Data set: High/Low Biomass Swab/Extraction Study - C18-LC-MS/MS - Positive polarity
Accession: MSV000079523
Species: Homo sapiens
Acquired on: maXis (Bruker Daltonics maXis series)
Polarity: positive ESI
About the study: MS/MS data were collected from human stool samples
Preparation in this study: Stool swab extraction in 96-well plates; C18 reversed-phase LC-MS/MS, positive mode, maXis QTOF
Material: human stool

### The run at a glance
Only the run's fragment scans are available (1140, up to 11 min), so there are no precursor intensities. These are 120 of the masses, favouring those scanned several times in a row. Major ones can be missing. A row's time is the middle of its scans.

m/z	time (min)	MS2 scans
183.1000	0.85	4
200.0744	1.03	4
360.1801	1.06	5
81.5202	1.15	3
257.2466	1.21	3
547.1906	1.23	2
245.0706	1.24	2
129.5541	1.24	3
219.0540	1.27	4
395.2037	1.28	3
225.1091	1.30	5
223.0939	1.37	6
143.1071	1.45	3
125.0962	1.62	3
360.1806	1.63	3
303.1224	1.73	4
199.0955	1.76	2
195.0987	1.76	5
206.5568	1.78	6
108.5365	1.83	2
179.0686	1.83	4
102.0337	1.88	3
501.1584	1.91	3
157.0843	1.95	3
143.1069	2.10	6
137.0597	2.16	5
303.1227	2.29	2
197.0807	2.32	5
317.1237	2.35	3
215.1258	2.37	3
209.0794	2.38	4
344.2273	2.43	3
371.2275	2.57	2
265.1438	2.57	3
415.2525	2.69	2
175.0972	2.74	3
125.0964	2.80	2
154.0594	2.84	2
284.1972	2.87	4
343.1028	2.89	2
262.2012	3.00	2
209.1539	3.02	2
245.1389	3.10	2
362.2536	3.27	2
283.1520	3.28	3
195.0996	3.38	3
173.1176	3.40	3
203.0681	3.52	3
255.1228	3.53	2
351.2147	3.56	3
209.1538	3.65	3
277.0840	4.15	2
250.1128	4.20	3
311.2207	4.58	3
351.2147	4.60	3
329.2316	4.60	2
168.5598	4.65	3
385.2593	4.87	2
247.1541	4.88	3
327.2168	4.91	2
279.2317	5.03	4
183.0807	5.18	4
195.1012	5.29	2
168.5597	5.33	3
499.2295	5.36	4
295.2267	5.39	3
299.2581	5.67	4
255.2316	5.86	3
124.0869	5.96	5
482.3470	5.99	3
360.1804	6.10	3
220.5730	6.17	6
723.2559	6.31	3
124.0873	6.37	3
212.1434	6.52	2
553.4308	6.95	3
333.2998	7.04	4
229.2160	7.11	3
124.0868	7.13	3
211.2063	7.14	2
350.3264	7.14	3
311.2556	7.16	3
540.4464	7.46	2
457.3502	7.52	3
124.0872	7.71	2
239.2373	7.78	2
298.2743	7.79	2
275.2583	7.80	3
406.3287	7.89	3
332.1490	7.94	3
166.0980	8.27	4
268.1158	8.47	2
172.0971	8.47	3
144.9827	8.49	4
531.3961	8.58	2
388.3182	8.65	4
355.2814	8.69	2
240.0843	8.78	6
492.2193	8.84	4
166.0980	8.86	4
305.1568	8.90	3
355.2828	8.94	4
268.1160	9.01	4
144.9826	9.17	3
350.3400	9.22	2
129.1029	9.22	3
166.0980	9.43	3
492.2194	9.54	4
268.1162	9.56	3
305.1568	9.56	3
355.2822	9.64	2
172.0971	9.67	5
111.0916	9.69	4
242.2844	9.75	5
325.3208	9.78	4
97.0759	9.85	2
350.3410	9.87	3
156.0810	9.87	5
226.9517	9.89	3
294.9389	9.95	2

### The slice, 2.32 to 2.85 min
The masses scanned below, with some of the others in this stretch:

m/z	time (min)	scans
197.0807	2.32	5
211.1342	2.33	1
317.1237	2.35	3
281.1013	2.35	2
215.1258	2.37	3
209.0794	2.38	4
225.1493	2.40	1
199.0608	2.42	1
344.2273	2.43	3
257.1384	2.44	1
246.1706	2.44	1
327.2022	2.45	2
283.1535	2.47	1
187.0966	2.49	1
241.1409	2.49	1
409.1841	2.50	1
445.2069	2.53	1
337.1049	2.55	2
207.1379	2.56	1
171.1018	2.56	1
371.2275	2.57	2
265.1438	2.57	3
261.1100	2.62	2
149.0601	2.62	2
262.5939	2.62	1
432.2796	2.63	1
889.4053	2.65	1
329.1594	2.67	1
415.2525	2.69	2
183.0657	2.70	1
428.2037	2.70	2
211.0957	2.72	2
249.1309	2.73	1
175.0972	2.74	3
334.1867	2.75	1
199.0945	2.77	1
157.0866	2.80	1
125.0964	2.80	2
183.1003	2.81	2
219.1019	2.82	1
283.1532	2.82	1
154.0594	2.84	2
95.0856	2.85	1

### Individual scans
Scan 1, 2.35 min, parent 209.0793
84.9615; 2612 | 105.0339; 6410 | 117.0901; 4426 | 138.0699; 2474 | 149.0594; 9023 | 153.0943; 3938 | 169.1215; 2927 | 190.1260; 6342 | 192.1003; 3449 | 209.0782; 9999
Tentative composition C9H14NaO4+. A better scan would help confirm this. Some main peaks are unassigned, so the spectrum may be mixed.

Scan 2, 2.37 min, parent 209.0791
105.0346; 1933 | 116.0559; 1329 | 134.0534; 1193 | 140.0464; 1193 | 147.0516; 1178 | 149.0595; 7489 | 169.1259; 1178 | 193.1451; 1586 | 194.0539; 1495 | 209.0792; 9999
Tentative composition C9H14NaO4+.

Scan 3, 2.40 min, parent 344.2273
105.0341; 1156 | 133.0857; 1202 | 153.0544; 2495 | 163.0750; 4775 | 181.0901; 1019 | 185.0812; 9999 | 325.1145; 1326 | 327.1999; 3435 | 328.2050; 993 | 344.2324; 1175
Likely heptaethylene glycol, OCCOCCOCCOCCOCCOCCOCCO (C14H30O8, [M+NH4]+). (p = 0.84). Likely class: Organooxygen compounds. A better scan would help confirm this.
Chance of each structure for C14H30O8 [M+NH4]+: heptaethylene glycol, OCCOCCOCCOCCOCCOCCOCCO (0.84); something else (0.16)
Annotated peaks: 105.0341 C7H5O+; 133.0857 C6H13O3+ (*CCOCCOCCO); 153.0544 C8H9O3+; 163.0750 C10H11O2+; 185.0812 C9H13O4+; 327.1999 C14H31O8+ (NH3 lost)

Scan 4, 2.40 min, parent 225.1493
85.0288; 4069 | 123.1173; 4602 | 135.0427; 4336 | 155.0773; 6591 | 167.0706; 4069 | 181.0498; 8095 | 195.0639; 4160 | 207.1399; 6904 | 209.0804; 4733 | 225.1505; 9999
Tentative composition C13H21O3+. Some main peaks are unassigned, so the spectrum may be mixed.

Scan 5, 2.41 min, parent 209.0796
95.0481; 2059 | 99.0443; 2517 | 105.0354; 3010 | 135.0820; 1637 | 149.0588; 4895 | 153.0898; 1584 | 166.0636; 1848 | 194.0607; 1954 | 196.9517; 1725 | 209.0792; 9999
Tentative composition C9H14NaO4+. A better scan would help confirm this. Some main peaks are unassigned, so the spectrum may be mixed.

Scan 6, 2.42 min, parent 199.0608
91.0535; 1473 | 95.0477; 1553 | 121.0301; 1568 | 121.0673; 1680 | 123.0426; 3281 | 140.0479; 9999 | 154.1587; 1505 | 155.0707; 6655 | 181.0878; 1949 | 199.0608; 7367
Tentatively Syringic acid, COc1cc(C(=O)O)cc(OC)c1O (C9H10O5, [M+H]+). (p = 0.56).
Chance of each structure for C9H10O5 [M+H]+: Syringic acid, COc1cc(C(=O)O)cc(OC)c1O (0.56); 3-Hydroxy-4,5-dimethoxybenzoic acid, COc1cc(C(=O)O)cc(O)c1OC (0.21); something else (0.23)
Annotated peaks: 91.0535 C7H7+; 123.0426 C7H7O2+ (C2H4O3 lost); 155.0707 C8H11O3+ (CO2 lost); 199.0608 C9H11O5+ precursor

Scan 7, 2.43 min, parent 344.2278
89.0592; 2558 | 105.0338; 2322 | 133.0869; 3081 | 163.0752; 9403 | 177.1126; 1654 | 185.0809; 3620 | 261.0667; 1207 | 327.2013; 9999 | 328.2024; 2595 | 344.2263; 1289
Likely heptaethylene glycol, OCCOCCOCCOCCOCCOCCOCCO (C14H30O8, [M+NH4]+). (p = 0.87). Likely class: Organooxygen compounds.
Chance of each structure for C14H30O8 [M+NH4]+: heptaethylene glycol, OCCOCCOCCOCCOCCOCCOCCO (0.87); something else (0.13)
Annotated peaks: 89.0592 C4H9O2+ (*CCOCCO); 105.0338 C7H5O+; 133.0869 C6H13O3+ (*CCOCCOCCO); 163.0752 C10H11O2+; 177.1126 C8H17O4+ (*CCOCCOCCOCCO); 185.0809 C9H13O4+; 327.2013 C14H31O8+ (NH3 lost); 344.2263 C14H34NO8+ precursor

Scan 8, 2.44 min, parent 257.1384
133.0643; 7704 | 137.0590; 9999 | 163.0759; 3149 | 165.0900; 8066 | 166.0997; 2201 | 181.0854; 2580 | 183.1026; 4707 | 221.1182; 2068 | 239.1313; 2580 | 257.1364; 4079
Tentative composition C13H21O5+. (p = 0.81).
Annotated peaks: 133.0643 C9H9O+; 137.0590 C8H9O2+; 163.0759 C10H11O2+; 165.0900 C10H13O2+ (C3H8O3 lost); 181.0854 C10H13O3+ (C3H8O2 lost); 183.1026 C10H15O3+ (C3H6O2 lost); 221.1182 C13H17O3+ (2 H2O lost); 257.1364 C13H21O5+ precursor

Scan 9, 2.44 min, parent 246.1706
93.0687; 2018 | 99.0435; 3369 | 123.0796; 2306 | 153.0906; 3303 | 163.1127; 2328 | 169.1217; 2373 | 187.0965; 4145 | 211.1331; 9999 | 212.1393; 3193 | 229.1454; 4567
C12H24NO4+; most likely C12H20O4 as [M+NH4]+. No structure assigned. (p = 0.97).
Annotated peaks: 93.0687 C7H9+; 99.0435 C5H7O2+; 123.0796 C8H11O+; 153.0906 C9H13O2+; 163.1127 C11H15O+; 169.1217 C10H17O2+ (C2H7NO2 lost); 187.0965 C9H15O4+ (C3H9N lost); 211.1331 C12H19O3+ (H2O + NH3 lost); 229.1454 C12H21O4+ (NH3 lost)

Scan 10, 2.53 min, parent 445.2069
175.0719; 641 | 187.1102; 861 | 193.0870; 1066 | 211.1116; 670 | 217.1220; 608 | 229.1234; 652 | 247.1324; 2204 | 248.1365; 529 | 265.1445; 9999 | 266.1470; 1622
[M+H]+ of C21H32O10; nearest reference CC(C=CC1(O)C2(C)COC1(C)CC(OC1OC(CO)C(O)C(O)C1O)C2)=CC(=O)O, or a close isomer.
Annotated peaks: 187.1102 C13H15O+; 193.0870 C11H13O3+; 211.1116 C15H15O+; 217.1220 C14H17O2+; 229.1234 C15H17O2+; 247.1324 C15H19O3+; 265.1445 C15H21O4+

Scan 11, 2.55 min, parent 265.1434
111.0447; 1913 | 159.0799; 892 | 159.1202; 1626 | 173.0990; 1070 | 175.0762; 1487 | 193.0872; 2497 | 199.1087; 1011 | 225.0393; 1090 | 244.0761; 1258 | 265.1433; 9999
Tentative composition C15H21O4+.

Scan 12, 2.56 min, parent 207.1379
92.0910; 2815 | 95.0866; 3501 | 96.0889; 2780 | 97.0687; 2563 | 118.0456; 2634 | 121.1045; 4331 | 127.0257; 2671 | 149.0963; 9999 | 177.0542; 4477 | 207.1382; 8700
Tentative composition C13H19O2+. Some main peaks are unassigned, so the spectrum may be mixed.

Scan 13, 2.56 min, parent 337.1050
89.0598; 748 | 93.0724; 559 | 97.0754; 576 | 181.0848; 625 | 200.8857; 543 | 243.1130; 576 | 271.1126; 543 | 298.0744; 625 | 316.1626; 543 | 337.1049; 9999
Tentative composition C18H18NaO5+. This ion alone may not settle the call.

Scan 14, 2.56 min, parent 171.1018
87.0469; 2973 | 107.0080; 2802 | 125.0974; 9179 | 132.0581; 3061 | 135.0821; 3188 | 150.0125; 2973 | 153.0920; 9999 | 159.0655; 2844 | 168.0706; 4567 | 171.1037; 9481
Precursor loses H2O to 153.0920. Small ions: 125.0974 C8H13O+.

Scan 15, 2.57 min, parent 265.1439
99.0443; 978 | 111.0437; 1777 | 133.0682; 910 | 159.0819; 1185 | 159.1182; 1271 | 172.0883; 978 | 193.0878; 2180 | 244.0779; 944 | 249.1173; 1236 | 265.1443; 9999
The ion is C15H21O4+.

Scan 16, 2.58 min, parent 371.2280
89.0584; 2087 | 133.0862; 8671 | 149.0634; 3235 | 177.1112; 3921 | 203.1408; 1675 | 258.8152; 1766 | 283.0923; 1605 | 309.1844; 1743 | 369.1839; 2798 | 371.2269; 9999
The ion is C16H35O9+. A better scan would help confirm this.

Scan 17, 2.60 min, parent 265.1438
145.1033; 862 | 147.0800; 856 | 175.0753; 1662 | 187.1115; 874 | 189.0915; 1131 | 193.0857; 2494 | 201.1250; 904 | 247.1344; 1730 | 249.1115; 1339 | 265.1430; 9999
The ion is C15H21O4+. (p = 0.99).
Annotated peaks: 147.0800 C10H11O+; 175.0753 C11H11O2+ (C4H10O2 lost); 187.1115 C13H15O+ (C2H6O3 lost); 189.0915 C12H13O2+ (C3H8O2 lost); 193.0857 C11H13O3+ (C4H8O lost); 247.1344 C15H19O3+ (H2O lost); 249.1115 C14H17O4+ (CH4 lost); 265.1430 C15H21O4+ precursor

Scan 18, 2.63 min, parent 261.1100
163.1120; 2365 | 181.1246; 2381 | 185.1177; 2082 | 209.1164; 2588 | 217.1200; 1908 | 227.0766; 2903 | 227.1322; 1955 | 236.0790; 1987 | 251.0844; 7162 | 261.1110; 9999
Tentative composition C13H18NaO4+. This ion alone may not settle the call. Some main peaks are unassigned, so the spectrum may be mixed.

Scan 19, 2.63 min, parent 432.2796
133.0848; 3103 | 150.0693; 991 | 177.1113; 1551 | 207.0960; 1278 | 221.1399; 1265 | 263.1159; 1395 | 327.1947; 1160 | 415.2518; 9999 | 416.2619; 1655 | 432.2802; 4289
Likely Nonaethylene glycol, OCCOCCOCCOCCOCCOCCOCCOCCOCCO (C18H38O10, [M+NH4]+). A better scan would help confirm this. (p = 0.78).
Chance of each structure for C18H38O10 [M+NH4]+: Nonaethylene glycol, OCCOCCOCCOCCOCCOCCOCCOCCOCCO (0.78); something else (0.22)
Annotated peaks: 133.0848 C6H13O3+ (*CCOCCOCCO); 177.1113 C8H17O4+ (*CCOCCOCCOCCO); 221.1399 C10H21O5+ (*CCOCCOCCOCCOCCO); 415.2518 C18H39O10+ (NH3 lost); 432.2802 C18H42NO10+ precursor

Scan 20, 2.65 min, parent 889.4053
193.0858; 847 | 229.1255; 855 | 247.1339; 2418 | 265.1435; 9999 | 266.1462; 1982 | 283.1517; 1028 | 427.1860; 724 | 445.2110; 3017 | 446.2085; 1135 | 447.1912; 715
Tentatively dihydrophaseic acid 4-O-glucoside, CC(C=CC1(O)C2(C)COC1(C)CC(OC1OC(CO)C(O)C(O)C1O)C2)=CC(=O)O or a related isomer (C21H32O10, [2M+H]+). This ion alone may not settle the call. (p = 0.53).
Annotated peaks: 193.0858 C11H13O3+; 247.1339 C15H19O3+; 265.1435 C15H21O4+; 283.1517 C15H23O5+; 445.2110 C21H33O10+

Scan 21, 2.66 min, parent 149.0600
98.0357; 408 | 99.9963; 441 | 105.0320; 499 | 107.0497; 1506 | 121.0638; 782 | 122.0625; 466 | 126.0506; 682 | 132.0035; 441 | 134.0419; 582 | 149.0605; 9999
C9H9O2+; most likely C9H8O2 as [M+H]+. No structure assigned.

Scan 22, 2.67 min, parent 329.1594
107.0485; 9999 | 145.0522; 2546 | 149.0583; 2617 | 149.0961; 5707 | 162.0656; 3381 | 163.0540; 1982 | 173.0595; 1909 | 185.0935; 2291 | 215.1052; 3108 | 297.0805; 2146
The ion is C16H25O7+. A better scan would help confirm this.

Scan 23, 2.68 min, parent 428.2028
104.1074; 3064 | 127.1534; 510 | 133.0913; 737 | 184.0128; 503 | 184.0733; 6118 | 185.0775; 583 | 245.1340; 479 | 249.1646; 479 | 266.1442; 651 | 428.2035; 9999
Small ions: 104.1074 C5H14NO+. Often a marker: 104.1074 (choline); isomers are possible.

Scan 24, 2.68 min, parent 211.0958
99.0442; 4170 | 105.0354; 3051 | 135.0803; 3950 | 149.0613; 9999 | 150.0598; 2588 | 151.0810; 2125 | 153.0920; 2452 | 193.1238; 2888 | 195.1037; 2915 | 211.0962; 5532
Tentative composition C11H15O4+. A better scan would help confirm this. Some main peaks are unassigned, so the spectrum may be mixed.

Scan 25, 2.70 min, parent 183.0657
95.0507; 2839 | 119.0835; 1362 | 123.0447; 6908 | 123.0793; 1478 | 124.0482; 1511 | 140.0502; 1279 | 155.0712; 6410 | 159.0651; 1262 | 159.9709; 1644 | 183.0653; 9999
The ion is C9H11O4+.

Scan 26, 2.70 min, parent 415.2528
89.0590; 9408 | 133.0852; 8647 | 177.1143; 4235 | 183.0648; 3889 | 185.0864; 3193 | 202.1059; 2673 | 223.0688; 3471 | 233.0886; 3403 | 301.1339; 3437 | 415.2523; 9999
Elutes with scan 19, and the two masses fit one molecule, C18H38O10, as [M+NH4]+ there and [M+H]+ here. That would make the ion C18H39O10+.

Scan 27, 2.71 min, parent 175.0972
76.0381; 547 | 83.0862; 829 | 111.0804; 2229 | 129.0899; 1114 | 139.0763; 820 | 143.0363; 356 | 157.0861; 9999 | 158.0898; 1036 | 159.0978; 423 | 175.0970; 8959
C8H15O4+; most likely C8H14O4 as [M+H]+. No structure assigned. A better scan would help confirm this. (p = 0.81).
Chance of each structure for C8H14O4 [M+H]+: Suberic acid, O=C(O)CCCCCCC(=O)O (0.17); something else (0.83)
Annotated peaks: 83.0862 C6H11+ (C2H4O4 lost); 111.0804 C7H11O+ (CH2O2 + H2O lost); 129.0899 C7H13O2+ (CH2O2 lost); 139.0763 C8H11O2+ (2 H2O lost); 157.0861 C8H13O3+ (H2O lost); 175.0970 C8H15O4+ precursor

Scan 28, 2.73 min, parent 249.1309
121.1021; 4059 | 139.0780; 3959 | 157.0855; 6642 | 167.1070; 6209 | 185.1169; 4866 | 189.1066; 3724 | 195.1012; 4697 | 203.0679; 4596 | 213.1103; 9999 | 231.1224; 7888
Precursor loses 2 H2O to 213.1103. Small ions: 121.1021 C9H13+.

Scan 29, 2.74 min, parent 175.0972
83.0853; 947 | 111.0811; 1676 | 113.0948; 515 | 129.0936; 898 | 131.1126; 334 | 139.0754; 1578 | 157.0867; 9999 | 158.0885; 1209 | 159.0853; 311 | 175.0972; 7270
Tentatively Suberic acid, O=C(O)CCCCCCC(=O)O (C8H14O4, [M+H]+). A better scan would help confirm this. (p = 0.56).
Chance of each structure for C8H14O4 [M+H]+: Suberic acid, O=C(O)CCCCCCC(=O)O (0.56); something else (0.44)
Annotated peaks: 83.0853 C6H11+ (C2H4O4 lost); 111.0811 C7H11O+ (CH2O2 + H2O lost); 113.0948 C7H13O+ (CH2O3 lost); 139.0754 C8H11O2+ (2 H2O lost); 157.0867 C8H13O3+ (H2O lost); 175.0972 C8H15O4+ precursor

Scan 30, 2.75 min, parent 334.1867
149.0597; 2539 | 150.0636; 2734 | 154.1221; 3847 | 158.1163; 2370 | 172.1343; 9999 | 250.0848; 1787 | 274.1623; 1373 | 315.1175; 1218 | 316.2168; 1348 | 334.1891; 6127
Tentative composition C15H28NO7+. (p = 0.78).
Annotated peaks: 149.0597 C9H9O2+; 154.1221 C9H16NO+; 158.1163 C8H16NO2+; 172.1343 C9H18NO2+; 334.1891 C15H28NO7+ precursor

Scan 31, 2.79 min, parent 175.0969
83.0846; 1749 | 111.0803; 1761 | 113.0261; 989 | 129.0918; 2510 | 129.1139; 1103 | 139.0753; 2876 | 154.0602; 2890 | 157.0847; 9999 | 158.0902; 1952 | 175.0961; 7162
C8H15O4+; most likely C8H14O4 as [M+H]+. No structure assigned. (p = 0.80).
Annotated peaks: 83.0846 C6H11+ (C2H4O4 lost); 111.0803 C7H11O+ (CH2O2 + H2O lost); 129.0918 C7H13O2+ (CH2O2 lost); 139.0753 C8H11O2+ (2 H2O lost); 157.0847 C8H13O3+ (H2O lost); 175.0961 C8H15O4+ precursor

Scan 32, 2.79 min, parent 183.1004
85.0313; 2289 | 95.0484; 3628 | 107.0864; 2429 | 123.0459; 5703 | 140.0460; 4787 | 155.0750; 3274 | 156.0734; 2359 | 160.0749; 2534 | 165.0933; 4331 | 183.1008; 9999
Tentative composition C10H15O3+. A better scan would help confirm this. Some main peaks are unassigned, so the spectrum may be mixed.

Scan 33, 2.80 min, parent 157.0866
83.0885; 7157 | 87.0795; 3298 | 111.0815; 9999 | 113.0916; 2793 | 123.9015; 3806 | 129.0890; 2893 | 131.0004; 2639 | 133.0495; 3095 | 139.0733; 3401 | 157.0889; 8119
Precursor loses CH2O2 to 111.0815. Small ions: 111.0815 C7H11O+.

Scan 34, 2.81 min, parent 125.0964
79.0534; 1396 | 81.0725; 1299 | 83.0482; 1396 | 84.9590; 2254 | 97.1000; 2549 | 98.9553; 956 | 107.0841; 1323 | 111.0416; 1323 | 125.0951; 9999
The ion is C8H13O+. (p = 1.00).
Chance of each structure for C8H12O [M+H]+: 2,5,5-trimethylcyclopent-2-en-1-one, CC1=CCC(C)(C)C1=O (0.04); 2,3-Dimethyl-2-cyclohexen-1-one, CC1=C(C)C(=O)CCC1 (0.04); 3,5-dimethylhexa-2,4-dienal, CC(C)=CC(C)=CC=O (0.03); CC1=C(C=O)C(C)CC1 (in silico) (0.03); something else (0.86)
Annotated peaks: 79.0534 C6H7+ (C2H6O lost); 83.0482 C5H7O+ (C3H6 lost); 97.1000 C7H13+ (CO lost); 107.0841 C8H11+ (H2O lost); 125.0951 C8H13O+ precursor

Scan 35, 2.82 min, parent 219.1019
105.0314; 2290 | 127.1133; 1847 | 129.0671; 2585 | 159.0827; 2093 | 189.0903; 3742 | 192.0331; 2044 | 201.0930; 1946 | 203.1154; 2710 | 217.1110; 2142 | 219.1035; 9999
Tentative composition C13H15O3+. Some main peaks are unassigned, so the spectrum may be mixed.

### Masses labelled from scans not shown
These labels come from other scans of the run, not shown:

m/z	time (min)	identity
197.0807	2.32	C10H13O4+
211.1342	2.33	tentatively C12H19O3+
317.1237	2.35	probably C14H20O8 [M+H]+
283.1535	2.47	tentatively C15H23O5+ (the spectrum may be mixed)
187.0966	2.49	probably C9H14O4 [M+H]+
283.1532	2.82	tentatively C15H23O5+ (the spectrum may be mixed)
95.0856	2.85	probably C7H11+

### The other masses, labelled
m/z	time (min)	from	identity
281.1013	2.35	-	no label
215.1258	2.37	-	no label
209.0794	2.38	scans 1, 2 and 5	tentatively C9H14NaO4+ (the spectrum may be mixed)
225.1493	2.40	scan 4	tentatively C13H21O3+ (the spectrum may be mixed)
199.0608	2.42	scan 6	tentatively Syringic acid, C9H10O5 [M+H]+
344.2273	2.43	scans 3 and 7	likely heptaethylene glycol, C14H30O8 [M+NH4]+, usually a lab contaminant
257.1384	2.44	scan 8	tentatively C13H21O5+
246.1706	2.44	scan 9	probably C12H20O4 [M+NH4]+
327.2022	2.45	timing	probably [M+H]+ of the molecule that gives 344.2273 (likely heptaethylene glycol), usually a lab contaminant
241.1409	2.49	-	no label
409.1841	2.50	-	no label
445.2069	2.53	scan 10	tentatively CC(C=CC1(O)C2(C)COC1(C)CC(OC1OC(CO)C(O)C(O)C1O)C2)=CC(=O)O or an isomer, C21H32O10 [M+H]+
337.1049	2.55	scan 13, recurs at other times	tentatively C18H18NaO5+ (perhaps background, or a peak's tail)
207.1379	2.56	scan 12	tentatively C13H19O2+ (the spectrum may be mixed)
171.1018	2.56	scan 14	no label
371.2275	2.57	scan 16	probably C16H35O9+
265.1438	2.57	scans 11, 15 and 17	tentatively C15H21O4+
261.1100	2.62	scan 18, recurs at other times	tentatively C13H18NaO4+ (the spectrum may be mixed) (perhaps background, or a peak's tail)
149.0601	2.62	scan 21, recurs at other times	probably C9H8O2 [M+H]+ (perhaps background, or a peak's tail)
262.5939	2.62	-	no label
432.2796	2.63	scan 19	likely Nonaethylene glycol, C18H38O10 [M+NH4]+, usually a lab contaminant
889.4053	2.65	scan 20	tentatively dihydrophaseic acid 4-O-glucoside or an isomer, C21H32O10 [2M+H]+
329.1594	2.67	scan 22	probably C16H25O7+
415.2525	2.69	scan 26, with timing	probably [M+H]+ of the molecule that gives 432.2796 (likely Nonaethylene glycol), usually a lab contaminant
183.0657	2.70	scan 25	probably C9H11O4+
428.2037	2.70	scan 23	no label
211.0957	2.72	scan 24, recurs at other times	tentatively C11H15O4+ (the spectrum may be mixed) (perhaps background, or a peak's tail)
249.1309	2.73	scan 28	no label
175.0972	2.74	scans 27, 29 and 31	tentatively Suberic acid, C8H14O4 [M+H]+
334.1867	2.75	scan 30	tentatively C15H28NO7+
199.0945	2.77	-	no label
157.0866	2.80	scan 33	no label
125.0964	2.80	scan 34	C8H13O+
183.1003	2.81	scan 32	tentatively C10H15O3+ (the spectrum may be mixed)
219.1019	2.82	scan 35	tentatively C13H15O3+ (the spectrum may be mixed)
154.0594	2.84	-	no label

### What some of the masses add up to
- At 2.43 min, 2 masses probably come from one molecule, likely heptaethylene glycol (C14H30O8), usually a lab contaminant: 344.2273 [M+NH4]+ and 327.2022 [M+H]+.
- At 2.63 min, 2 masses probably come from one molecule, likely Nonaethylene glycol (C18H38O10), usually a lab contaminant: 432.2796 [M+NH4]+ and 415.2525 [M+H]+.